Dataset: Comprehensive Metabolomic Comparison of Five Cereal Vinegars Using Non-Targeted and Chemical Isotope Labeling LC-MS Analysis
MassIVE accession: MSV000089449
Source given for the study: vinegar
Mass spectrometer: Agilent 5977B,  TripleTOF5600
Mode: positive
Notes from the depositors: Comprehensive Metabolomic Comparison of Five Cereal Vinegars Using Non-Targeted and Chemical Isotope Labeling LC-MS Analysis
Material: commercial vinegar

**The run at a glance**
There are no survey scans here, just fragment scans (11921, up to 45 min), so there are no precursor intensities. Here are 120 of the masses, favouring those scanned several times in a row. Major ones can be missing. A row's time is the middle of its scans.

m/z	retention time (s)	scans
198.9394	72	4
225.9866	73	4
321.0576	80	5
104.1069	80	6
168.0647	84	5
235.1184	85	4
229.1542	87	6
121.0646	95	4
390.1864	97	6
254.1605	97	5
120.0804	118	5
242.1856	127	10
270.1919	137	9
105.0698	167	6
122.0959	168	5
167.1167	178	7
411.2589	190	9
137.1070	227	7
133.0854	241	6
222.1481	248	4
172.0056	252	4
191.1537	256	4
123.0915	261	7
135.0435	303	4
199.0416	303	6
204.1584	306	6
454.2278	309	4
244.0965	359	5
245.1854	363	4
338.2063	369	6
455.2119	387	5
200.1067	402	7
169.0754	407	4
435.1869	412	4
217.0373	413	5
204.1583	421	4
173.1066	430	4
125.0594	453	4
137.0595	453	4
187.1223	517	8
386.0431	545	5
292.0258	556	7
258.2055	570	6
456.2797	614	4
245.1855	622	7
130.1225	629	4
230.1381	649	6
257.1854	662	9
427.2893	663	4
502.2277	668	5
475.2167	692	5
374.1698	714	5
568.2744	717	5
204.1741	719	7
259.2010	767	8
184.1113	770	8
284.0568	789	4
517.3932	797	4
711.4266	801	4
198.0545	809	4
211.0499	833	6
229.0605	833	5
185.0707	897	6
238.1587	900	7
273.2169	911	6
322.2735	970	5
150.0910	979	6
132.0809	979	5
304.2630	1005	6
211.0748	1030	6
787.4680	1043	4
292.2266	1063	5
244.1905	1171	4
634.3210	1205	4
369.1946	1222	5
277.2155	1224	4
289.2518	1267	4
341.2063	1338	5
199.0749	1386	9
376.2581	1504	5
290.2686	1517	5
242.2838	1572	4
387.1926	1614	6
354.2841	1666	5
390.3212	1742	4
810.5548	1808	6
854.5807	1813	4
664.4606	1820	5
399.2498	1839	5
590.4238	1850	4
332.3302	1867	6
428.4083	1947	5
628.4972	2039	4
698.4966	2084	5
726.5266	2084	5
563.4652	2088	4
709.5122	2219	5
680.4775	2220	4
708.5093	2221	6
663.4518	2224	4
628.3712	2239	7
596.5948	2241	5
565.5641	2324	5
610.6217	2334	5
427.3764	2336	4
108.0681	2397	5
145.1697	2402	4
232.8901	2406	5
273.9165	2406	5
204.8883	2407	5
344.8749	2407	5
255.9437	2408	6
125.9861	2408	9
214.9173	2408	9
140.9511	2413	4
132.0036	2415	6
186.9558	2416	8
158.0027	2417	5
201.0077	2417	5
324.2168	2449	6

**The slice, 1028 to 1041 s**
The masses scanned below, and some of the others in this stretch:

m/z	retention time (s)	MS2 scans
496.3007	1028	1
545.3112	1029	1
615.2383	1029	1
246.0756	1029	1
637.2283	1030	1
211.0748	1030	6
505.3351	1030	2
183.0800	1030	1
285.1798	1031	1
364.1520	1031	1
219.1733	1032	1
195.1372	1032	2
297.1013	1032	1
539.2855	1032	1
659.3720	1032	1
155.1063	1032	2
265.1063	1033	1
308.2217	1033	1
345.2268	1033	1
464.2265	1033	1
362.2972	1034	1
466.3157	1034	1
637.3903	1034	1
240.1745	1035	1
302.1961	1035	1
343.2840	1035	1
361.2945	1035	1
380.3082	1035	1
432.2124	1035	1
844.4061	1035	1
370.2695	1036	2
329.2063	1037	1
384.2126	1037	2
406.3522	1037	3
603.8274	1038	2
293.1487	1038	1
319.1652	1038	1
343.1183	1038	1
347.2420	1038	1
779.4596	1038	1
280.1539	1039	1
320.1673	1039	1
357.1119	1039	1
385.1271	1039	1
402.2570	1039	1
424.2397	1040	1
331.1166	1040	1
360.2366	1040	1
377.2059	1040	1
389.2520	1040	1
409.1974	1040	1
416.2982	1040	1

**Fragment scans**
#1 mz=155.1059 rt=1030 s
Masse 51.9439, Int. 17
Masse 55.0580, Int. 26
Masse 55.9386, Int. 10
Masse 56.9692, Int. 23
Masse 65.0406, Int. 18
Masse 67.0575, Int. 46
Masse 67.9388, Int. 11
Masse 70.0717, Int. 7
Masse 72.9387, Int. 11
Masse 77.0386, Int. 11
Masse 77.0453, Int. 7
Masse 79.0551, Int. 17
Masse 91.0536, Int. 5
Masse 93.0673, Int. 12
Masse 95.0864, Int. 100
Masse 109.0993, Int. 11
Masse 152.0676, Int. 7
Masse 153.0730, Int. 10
Ion formula C9H15O2+; adduct and structure open. Some main peaks are unassigned, so the spectrum may be mixed.

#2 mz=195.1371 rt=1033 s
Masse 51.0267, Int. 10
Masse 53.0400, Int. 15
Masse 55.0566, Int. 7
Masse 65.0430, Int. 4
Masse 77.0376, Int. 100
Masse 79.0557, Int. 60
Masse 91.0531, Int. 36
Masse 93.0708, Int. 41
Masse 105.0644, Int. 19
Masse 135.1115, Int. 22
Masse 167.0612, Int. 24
Ion formula C12H19O2+; adduct and structure open. This scan alone may not settle the call.

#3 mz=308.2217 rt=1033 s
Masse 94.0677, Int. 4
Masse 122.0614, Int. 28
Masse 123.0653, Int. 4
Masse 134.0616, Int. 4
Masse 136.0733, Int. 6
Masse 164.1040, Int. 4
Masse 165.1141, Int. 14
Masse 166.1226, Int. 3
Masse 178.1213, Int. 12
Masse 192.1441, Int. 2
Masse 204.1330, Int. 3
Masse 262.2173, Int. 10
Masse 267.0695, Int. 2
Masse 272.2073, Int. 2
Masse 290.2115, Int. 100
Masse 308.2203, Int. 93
Mass differences fit H2O to 290.2115. Formula candidates: C18H30NO3+ 0.93. Top candidate: [M+H]+ of C18H29NO3. If C18H30NO3+: peaks explained: 290.2115 C18H28NO2+, 262.2173 C17H28NO+. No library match.

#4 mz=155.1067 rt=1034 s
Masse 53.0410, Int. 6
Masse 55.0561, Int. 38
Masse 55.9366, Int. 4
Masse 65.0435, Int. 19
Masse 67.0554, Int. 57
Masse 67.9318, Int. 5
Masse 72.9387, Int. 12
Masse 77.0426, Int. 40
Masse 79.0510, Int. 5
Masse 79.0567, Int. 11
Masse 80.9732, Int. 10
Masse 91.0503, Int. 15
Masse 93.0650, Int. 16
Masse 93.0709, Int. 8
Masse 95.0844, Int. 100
[M+H]+ of C9H14O2; best candidate, uncertain: Godecke, O=C1CC2(CCCCC2)CO1. Some main peaks are unassigned, so the spectrum may be mixed.

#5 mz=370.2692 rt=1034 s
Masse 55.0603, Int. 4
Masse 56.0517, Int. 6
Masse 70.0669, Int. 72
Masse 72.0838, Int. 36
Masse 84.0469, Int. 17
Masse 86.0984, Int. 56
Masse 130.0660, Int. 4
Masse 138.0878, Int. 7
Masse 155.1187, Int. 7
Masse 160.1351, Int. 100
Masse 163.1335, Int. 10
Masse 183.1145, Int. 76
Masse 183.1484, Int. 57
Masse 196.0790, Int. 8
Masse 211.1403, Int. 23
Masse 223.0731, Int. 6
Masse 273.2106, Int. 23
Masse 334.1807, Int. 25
Fragments with one fitting formula: 163.1335 C8H19O3+, 155.1187 C8H15N2O+. Formula: undetermined. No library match.

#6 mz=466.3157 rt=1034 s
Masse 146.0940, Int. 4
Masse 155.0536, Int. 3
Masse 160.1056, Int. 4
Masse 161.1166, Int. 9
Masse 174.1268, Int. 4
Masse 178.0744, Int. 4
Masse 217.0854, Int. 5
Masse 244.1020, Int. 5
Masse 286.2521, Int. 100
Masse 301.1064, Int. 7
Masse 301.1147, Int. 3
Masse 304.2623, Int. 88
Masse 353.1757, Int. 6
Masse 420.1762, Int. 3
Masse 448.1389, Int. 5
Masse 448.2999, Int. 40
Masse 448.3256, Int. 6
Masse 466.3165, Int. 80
C26H44NO6+; most likely C26H43NO6 as [M+H]+. No structure assigned. (p = 0.84).
Peak assignments:
  466.3165 = C26H44NO6+ (precursor)
  304.2623 = C20H34NO+ loss of C6H10O5
  286.2521 = C20H32N+ loss of C6H12O6
  217.0854 = C13H13O3+
  161.1166 = C8H17O3+

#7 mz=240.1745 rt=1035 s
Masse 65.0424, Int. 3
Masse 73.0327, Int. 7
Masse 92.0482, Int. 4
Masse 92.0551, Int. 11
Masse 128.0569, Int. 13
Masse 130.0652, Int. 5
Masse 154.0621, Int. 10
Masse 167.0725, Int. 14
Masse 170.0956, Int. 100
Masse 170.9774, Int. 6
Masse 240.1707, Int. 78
Formula candidates: C17H22N+ 0.94. Top candidate: [M+H]+ of C17H21N. If C17H22N+: assigned ions: 170.0956 C12H12N+, 130.0652 C9H8N+. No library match.

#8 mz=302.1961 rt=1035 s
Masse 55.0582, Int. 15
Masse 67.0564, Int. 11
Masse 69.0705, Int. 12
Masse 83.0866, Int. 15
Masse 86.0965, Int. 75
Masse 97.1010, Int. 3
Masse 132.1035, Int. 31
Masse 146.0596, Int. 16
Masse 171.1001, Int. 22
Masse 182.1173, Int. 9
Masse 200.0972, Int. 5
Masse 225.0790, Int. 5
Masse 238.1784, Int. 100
Fragments with one fitting formula: 86.0965 C5H12N+, 83.0866 C6H11+, 69.0705 C5H9+. Formula: undetermined. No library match.

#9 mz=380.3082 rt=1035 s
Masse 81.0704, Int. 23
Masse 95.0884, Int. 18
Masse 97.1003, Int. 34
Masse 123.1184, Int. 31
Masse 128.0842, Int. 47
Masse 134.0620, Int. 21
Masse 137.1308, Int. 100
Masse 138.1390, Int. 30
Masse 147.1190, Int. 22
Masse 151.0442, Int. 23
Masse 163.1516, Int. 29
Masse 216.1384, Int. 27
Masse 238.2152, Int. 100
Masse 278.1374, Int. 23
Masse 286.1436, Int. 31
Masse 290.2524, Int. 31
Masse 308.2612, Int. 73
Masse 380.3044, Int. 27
Fragments with one fitting formula: 97.1003 C7H13+, 81.0704 C6H9+. Formula: undetermined. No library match.

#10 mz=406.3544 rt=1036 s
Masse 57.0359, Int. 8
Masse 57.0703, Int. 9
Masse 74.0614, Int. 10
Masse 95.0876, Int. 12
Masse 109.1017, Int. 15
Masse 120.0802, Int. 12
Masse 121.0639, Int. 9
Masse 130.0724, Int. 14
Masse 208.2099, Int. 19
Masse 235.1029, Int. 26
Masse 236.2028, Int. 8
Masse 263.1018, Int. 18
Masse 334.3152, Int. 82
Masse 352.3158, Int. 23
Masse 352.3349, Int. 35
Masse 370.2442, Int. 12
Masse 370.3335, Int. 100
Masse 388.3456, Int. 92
Tentative composition C22H48NO5+. This scan alone may not settle the call.

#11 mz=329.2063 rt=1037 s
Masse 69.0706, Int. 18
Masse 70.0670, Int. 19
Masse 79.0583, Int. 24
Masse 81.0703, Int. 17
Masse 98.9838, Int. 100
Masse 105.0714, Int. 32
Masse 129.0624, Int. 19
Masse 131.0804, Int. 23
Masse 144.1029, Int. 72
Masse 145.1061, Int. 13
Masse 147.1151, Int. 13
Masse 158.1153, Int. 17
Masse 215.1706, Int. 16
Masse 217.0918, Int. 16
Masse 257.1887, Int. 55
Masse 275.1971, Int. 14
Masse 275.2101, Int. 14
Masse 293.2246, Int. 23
Fragments with one fitting formula: 144.1029 C7H14NO2+, 81.0703 C6H9+, 69.0706 C5H9+. Formula: undetermined. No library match.

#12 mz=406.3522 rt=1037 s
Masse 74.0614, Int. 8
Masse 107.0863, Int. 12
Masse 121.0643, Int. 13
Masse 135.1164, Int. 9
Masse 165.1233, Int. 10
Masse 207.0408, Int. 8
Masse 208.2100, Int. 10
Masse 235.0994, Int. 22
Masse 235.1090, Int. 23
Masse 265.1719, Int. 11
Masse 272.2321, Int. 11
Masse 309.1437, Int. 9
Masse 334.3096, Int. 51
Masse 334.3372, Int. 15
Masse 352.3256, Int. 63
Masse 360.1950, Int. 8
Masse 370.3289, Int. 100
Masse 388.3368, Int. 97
C22H48NO5+; most likely C22H47NO5 as [M+H]+. No structure assigned.

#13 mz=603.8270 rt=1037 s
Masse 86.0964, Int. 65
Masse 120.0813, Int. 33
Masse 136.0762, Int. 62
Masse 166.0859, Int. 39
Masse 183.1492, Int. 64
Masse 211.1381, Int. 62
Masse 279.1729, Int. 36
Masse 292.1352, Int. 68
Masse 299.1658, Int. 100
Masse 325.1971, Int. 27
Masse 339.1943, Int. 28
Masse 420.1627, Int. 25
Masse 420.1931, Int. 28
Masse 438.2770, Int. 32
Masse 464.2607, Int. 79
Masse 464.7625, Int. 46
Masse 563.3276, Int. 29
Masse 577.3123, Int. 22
Fragments with one fitting formula: 120.0813 C8H10N+, 86.0964 C5H12N+. Formula: undetermined. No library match.

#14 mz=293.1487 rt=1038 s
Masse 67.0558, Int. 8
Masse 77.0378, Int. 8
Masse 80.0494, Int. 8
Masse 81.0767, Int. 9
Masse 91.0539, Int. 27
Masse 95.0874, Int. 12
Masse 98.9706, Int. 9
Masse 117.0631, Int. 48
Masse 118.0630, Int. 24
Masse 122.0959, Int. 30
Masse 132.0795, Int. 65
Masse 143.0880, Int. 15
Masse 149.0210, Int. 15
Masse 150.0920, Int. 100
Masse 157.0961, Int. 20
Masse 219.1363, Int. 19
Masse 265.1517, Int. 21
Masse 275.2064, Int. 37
Tentative composition C15H21N2O4+.

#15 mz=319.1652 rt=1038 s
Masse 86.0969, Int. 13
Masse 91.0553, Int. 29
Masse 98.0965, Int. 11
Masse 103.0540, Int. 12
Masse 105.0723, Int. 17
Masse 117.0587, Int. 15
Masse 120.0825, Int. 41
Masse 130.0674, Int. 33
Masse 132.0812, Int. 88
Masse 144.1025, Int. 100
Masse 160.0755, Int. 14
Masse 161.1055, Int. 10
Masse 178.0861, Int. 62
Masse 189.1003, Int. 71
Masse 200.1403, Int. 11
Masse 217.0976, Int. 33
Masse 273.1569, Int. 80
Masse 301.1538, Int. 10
C17H23N2O4+; most likely C17H22N2O4 as [M+H]+. No structure assigned. (p = 0.99).
Peak assignments:
  301.1538 = C17H21N2O3+ loss of H2O
  217.0976 = C12H13N2O2+ loss of C5H10O2
  178.0861 = C10H12NO2+ loss of C7H11NO2
  160.0755 = C10H10NO+ loss of C7H13NO3
  144.1025 = C7H14NO2+ loss of C10H9NO2
  132.0812 = C9H10N+ loss of C8H13NO4
  103.0540 = C8H7+
  98.0965 = C6H12N+
  91.0553 = C7H7+
  86.0969 = C5H12N+

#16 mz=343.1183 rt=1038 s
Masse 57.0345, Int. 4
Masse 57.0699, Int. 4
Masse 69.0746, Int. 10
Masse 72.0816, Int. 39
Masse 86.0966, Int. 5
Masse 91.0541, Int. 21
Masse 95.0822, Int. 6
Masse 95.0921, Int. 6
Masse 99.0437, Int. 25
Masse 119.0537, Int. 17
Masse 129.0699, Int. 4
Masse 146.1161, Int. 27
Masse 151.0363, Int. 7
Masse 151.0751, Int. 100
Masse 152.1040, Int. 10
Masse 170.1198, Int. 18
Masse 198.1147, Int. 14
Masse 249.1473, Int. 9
Fragments with one fitting formula: 91.0541 C7H7+, 86.0966 C5H12N+, 72.0816 C4H10N+. Formula: undetermined. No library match.

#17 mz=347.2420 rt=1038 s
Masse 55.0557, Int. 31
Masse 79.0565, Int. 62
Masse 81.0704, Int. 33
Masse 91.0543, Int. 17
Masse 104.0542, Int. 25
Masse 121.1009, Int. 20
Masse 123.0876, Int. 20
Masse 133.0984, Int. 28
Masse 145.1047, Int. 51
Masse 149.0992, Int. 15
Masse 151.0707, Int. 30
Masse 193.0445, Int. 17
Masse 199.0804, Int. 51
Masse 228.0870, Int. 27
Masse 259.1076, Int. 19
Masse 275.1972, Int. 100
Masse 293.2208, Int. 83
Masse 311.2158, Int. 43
Fragments with one fitting formula: 121.1009 C9H13+, 91.0543 C7H7+, 81.0704 C6H9+. Formula: undetermined. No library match.

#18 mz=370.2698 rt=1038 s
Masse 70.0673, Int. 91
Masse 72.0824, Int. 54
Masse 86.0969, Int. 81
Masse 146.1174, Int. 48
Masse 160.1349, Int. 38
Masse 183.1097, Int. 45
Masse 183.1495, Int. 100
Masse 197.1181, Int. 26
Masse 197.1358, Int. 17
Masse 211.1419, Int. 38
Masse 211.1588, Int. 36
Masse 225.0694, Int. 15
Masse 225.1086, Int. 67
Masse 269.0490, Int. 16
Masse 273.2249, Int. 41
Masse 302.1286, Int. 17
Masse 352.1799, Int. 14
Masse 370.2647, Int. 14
Fragments with one fitting formula: 86.0969 C5H12N+. Formula: undetermined. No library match.

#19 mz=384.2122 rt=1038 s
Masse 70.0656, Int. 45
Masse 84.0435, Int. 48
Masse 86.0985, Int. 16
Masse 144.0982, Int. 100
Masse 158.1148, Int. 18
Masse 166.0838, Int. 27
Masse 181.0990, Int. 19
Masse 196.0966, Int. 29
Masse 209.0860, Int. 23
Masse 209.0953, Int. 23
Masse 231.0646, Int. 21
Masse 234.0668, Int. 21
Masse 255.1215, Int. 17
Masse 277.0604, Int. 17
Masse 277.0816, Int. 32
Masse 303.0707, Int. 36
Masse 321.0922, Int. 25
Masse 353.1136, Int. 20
Fragments with one fitting formula: 70.0656 C4H8N+. Formula: undetermined. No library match.

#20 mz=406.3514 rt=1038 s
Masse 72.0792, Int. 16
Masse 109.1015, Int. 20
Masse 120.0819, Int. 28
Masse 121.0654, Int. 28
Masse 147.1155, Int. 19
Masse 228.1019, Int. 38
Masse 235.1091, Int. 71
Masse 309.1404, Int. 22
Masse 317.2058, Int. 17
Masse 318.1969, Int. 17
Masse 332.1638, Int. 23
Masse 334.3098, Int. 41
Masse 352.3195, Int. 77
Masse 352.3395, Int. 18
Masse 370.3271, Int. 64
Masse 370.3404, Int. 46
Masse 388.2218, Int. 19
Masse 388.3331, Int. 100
Mass differences fit 3 H2O to 352.3195. Fragments with one fitting formula: 121.0654 C8H9O+, 120.0819 C8H10N+, 109.1015 C8H13+. Formula: undetermined. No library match.

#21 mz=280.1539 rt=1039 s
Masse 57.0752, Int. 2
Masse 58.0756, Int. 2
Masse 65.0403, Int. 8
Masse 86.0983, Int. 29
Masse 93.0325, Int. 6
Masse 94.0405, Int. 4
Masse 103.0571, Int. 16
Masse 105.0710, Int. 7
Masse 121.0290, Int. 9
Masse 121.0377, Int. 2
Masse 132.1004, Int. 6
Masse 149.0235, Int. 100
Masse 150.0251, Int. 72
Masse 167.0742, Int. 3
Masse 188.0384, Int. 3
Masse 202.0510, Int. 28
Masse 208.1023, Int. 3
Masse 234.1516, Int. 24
Tentative composition C15H22NO4+.

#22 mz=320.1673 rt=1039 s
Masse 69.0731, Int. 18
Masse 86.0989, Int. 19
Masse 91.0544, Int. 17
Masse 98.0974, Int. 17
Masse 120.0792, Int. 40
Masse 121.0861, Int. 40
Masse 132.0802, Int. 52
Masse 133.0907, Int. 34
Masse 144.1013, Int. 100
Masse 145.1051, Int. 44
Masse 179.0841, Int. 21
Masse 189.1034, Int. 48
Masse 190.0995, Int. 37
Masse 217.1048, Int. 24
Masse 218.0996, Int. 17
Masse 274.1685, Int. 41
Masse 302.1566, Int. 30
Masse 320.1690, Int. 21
C17H23N2O4+; most likely C17H22N2O4 as [M+H]+. No structure assigned. The selected precursor is its M+1 isotope peak. (p = 0.84)

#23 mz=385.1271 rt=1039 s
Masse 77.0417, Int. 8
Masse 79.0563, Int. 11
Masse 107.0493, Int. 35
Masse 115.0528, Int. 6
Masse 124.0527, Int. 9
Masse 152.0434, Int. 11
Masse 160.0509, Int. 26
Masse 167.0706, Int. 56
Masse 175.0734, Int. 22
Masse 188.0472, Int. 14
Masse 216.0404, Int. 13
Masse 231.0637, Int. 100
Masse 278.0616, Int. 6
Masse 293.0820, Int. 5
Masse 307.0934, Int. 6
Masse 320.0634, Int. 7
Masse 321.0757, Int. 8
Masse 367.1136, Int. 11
Formula: undetermined. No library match.

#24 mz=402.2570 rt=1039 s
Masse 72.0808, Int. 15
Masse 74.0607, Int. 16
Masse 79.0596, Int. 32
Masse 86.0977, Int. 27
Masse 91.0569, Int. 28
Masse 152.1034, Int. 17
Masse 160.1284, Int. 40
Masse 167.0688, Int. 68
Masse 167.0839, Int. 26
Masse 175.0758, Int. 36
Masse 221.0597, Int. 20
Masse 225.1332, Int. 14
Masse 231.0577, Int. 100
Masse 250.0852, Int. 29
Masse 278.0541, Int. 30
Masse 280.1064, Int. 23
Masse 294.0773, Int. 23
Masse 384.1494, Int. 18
Fragments with one fitting formula: 74.0607 C3H8NO+, 72.0808 C4H10N+. Formula: undetermined. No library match.

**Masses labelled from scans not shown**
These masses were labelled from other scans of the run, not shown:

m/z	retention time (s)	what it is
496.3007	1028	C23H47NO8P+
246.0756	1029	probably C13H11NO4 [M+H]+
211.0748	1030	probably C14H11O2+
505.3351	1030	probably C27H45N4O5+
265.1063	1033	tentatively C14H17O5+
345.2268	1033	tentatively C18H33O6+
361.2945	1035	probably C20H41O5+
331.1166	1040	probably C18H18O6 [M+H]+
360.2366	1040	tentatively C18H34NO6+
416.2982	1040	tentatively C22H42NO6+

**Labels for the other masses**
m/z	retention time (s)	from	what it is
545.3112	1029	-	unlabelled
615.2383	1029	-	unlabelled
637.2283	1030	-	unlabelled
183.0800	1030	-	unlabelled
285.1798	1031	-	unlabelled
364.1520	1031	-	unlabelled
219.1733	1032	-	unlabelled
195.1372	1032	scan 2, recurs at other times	probably C12H19O2+ (perhaps background, or a peak's tail)
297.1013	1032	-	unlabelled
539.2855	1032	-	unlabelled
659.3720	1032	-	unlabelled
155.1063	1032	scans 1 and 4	tentatively Godecke, C9H14O2 [M+H]+ (the spectrum may be mixed)
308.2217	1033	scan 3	unlabelled
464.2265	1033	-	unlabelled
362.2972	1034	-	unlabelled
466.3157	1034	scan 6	probably C26H43NO6 [M+H]+
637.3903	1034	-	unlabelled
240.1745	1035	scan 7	unlabelled
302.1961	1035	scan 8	unlabelled
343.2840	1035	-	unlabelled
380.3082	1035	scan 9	unlabelled
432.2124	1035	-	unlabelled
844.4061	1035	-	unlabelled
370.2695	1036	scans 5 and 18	unlabelled
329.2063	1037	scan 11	unlabelled
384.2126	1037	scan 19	unlabelled
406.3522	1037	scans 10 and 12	probably C22H47NO5 [M+H]+
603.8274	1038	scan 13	unlabelled
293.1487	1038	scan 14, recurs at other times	tentatively C15H21N2O4+ (perhaps background, or a peak's tail)
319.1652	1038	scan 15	probably C17H22N2O4 [M+H]+
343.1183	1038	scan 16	unlabelled
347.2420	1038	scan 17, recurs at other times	unlabelled (perhaps background, or a peak's tail)
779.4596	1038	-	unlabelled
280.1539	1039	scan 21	tentatively C15H22NO4+
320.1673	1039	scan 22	perhaps an isotope peak of C17H23N2O4+
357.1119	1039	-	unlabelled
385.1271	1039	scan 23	unlabelled
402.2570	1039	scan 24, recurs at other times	unlabelled (perhaps background, or a peak's tail)
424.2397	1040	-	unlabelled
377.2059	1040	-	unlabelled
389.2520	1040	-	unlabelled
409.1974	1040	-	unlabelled